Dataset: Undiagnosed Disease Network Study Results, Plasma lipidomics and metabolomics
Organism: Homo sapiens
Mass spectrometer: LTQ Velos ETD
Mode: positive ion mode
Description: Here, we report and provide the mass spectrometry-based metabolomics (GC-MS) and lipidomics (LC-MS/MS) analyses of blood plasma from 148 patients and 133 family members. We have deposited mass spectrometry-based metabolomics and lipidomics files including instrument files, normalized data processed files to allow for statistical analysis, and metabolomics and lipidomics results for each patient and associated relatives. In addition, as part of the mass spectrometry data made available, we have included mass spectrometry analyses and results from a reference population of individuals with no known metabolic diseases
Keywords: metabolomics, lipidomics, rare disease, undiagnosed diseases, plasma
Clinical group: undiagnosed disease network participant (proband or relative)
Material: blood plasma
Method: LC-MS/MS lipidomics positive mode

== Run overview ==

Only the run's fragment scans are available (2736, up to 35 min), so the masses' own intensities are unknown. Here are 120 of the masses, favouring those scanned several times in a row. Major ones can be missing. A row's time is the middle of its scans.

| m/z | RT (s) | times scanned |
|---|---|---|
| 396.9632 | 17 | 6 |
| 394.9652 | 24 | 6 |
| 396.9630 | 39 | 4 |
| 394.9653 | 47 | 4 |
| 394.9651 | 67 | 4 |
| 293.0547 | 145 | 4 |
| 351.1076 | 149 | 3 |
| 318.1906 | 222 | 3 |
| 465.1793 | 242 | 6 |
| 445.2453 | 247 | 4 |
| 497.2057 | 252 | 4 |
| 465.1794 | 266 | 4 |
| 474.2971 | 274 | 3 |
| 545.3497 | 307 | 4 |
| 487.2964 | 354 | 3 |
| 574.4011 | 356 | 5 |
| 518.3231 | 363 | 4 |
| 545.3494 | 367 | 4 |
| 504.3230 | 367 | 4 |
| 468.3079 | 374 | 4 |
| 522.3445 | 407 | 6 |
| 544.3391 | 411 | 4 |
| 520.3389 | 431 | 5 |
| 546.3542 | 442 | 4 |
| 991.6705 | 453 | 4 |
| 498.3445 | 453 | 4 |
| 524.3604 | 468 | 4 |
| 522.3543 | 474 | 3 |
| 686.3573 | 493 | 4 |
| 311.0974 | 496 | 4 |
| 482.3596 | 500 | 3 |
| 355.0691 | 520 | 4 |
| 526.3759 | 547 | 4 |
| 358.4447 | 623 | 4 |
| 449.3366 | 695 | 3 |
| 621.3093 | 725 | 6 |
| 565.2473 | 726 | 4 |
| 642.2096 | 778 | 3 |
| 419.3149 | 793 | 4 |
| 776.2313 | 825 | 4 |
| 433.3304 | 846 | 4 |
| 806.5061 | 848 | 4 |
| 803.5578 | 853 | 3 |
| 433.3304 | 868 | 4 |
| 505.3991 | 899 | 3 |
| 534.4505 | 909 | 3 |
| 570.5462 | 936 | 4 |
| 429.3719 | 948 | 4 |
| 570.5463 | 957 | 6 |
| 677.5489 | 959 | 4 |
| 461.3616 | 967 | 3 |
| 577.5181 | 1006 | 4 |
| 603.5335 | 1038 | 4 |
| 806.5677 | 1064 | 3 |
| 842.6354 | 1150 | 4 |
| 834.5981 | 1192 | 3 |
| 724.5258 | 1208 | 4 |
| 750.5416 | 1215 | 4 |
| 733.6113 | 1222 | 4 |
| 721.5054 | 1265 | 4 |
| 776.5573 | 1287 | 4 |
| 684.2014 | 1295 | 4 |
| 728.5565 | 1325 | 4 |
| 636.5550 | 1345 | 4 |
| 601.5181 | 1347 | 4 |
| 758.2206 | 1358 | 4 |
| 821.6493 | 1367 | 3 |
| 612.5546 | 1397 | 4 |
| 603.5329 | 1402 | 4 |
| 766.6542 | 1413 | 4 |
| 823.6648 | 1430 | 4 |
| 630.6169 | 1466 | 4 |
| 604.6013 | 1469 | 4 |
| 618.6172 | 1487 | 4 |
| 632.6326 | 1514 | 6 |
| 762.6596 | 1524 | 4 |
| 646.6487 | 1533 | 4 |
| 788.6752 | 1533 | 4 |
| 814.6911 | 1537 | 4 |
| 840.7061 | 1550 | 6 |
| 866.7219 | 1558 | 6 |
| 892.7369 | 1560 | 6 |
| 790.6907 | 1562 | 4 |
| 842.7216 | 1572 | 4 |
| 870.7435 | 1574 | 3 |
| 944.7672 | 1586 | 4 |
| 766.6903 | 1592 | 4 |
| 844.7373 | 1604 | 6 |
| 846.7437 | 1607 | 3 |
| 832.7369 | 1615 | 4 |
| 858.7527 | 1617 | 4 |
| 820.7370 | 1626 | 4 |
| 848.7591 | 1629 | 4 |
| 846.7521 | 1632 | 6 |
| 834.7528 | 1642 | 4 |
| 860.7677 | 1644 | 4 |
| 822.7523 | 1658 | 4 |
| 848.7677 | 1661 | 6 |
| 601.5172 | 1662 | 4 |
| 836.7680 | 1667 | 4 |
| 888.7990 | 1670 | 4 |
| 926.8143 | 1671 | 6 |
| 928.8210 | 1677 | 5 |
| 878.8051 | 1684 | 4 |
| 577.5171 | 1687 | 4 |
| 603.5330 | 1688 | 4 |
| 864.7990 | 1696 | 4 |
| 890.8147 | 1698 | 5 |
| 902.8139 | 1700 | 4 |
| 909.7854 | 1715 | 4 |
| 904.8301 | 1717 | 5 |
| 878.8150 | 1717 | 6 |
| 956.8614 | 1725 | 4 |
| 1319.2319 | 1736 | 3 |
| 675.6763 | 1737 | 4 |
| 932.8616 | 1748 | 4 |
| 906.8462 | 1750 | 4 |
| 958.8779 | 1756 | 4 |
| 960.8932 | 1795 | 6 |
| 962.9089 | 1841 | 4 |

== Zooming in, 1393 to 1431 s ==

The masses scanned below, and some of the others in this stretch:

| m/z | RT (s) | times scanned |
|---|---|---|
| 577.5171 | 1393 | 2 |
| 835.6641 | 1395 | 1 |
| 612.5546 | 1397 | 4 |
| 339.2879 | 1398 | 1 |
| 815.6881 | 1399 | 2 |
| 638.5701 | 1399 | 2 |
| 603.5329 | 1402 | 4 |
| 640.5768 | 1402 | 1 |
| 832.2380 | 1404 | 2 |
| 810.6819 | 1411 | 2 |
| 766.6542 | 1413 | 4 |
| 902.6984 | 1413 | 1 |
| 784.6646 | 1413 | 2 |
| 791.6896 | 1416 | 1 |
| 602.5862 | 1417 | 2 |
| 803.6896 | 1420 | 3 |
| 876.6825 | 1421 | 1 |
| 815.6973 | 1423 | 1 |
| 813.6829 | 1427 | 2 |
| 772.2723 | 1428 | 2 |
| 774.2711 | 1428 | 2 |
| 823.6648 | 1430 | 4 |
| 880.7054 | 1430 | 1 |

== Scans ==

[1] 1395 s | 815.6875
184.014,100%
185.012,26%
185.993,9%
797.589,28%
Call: Ion formula probably C47H94N2O6P+. What was isolated is the M+2 isotope of that ion. (p = 0.51)

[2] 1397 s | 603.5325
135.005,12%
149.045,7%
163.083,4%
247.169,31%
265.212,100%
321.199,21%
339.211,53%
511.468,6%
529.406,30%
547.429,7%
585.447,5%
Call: Composition C39H71O4+; not identified further. A better scan would help confirm this. Much of the strong signal is not assigned to this ion.

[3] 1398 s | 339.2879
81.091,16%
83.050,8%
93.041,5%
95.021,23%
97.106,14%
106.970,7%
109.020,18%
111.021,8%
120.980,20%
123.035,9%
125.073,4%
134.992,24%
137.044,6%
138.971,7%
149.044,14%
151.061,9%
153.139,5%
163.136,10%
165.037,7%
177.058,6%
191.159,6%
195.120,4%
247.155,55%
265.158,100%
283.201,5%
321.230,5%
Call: Composition C21H39O3+; not identified further. A better scan would help confirm this. Much of the strong signal is not assigned to this ion.

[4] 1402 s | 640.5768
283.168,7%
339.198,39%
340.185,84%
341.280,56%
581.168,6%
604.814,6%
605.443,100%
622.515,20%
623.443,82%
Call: Ion formula probably C39H76NO5+. What was isolated is the M+2 isotope of that ion.

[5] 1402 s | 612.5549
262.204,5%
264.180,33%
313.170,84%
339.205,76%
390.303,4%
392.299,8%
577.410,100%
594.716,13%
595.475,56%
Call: Composition C37H74NO5+; not identified further. A better scan would help confirm this.

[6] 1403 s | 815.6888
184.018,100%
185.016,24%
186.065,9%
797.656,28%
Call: Ion formula probably C47H94N2O6P+. What was isolated is the M+2 isotope of that ion.

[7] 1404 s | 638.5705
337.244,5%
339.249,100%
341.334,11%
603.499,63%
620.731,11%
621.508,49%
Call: Ion formula probably C39H76NO5+. A better scan would help confirm this. Much of the strong signal is not assigned to this ion.

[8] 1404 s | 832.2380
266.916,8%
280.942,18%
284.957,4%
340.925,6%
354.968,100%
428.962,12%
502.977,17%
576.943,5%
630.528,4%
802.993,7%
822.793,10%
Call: Likely siloxane background ion. A better scan would help confirm this. (p = 0.93)

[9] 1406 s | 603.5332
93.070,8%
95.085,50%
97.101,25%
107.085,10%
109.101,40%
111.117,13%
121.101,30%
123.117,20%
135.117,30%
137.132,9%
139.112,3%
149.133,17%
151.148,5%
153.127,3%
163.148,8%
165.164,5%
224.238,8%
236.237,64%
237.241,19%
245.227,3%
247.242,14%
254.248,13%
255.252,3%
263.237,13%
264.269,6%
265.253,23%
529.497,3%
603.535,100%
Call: Composition C39H71O4+; not identified further. (p = 0.94). Likely class: Glycerolipids.
Assigned peaks: 93.070 = C7H9+ | 95.085 = C7H11+ | 97.101 = C7H13+ | 107.085 = C8H11+ | 109.101 = C8H13+ | 111.117 = C8H15+ | 121.101 = C9H13+ | 123.117 = C9H15+ | 135.117 = C10H15+ | 137.132 = C10H17+ | 139.112 = C9H15O+ | 149.133 = C11H17+ | 151.148 = C11H19+ | 153.127 = C10H17O+ | 163.148 = C12H19+ | 165.164 = C12H21+ | 245.227 = C18H29+ | 247.242 = C18H31+ | 263.237 = C18H31O+ | 265.253 = C18H33O+ | 529.497 = C36H65O2+ loss of C3H6O2 | 603.535 = C39H71O4+ (precursor)

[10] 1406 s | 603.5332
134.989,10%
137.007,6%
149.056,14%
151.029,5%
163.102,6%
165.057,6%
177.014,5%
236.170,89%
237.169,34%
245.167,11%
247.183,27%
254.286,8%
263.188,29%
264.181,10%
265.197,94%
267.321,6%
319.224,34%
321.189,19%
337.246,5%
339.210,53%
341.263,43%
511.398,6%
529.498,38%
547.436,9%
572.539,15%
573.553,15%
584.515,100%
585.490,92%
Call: Ion formula probably C39H71O4+.

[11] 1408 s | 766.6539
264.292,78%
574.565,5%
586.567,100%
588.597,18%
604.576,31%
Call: Ion formula probably C46H88NO7+. A better scan would help confirm this.

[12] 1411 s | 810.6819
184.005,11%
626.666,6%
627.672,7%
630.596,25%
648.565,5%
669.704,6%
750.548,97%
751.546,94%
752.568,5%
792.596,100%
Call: Composition C48H92NO8+; not identified further. A better scan would help confirm this. Much of the strong signal is not assigned to this ion.

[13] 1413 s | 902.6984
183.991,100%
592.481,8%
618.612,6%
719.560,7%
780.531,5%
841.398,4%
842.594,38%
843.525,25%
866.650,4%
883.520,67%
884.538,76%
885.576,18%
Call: Ion formula probably C54H97NO7P+. A better scan would help confirm this. Much of the strong signal is not assigned to this ion.

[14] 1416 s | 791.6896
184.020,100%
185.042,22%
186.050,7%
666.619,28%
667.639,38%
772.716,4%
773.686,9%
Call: Ion formula probably C45H94N2O6P+. What was isolated is the M+2 isotope of that ion.

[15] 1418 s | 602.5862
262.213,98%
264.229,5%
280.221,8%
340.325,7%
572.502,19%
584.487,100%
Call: Composition C40H76NO2+; not identified further. A better scan would help confirm this. Much of the strong signal is not assigned to this ion.

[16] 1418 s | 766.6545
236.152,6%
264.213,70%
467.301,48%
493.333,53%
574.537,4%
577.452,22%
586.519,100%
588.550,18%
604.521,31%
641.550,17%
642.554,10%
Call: Composition C46H88NO7+; not identified further. A better scan would help confirm this. Much of the strong signal is not assigned to this ion.

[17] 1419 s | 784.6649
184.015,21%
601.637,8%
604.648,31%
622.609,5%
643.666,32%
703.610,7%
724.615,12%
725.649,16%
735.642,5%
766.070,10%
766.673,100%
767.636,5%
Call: Ion formula probably C46H90NO8+.

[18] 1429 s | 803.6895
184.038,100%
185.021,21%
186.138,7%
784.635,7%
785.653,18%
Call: Ion formula probably C46H94N2O6P+. What was isolated is the M+2 isotope of that ion.

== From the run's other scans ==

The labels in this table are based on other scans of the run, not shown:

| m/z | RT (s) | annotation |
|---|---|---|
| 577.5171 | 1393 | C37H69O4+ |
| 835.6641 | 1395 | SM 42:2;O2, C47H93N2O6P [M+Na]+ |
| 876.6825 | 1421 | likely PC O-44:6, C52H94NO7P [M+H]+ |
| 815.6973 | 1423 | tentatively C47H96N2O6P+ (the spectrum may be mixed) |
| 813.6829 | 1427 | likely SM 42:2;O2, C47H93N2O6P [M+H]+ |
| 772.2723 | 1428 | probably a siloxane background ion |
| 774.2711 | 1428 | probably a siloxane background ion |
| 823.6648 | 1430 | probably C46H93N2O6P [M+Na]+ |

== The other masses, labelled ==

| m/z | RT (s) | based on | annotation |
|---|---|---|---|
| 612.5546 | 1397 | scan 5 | probably C37H74NO5+ |
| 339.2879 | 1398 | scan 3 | probably C21H39O3+ (the spectrum may be mixed) |
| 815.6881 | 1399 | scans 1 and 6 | perhaps an isotope peak of C47H94N2O6P+ |
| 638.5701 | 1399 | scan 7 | tentatively C39H76NO5+ (the spectrum may be mixed) |
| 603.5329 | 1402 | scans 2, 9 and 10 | probably C39H71O4+ (the spectrum may be mixed) |
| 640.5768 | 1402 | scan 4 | perhaps an isotope peak of C39H76NO5+ |
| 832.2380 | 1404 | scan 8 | probably a siloxane background ion |
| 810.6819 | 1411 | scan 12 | probably C48H92NO8+ (the spectrum may be mixed) |
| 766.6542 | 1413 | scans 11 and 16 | tentatively C46H88NO7+ |
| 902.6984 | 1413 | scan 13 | tentatively C54H97NO7P+ (the spectrum may be mixed) |
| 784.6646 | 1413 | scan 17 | tentatively C46H90NO8+ |
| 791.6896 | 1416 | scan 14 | perhaps an isotope peak of C45H94N2O6P+ |
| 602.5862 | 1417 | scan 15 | probably C40H76NO2+ (the spectrum may be mixed) |
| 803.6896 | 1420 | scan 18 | perhaps an isotope peak of C46H94N2O6P+ |
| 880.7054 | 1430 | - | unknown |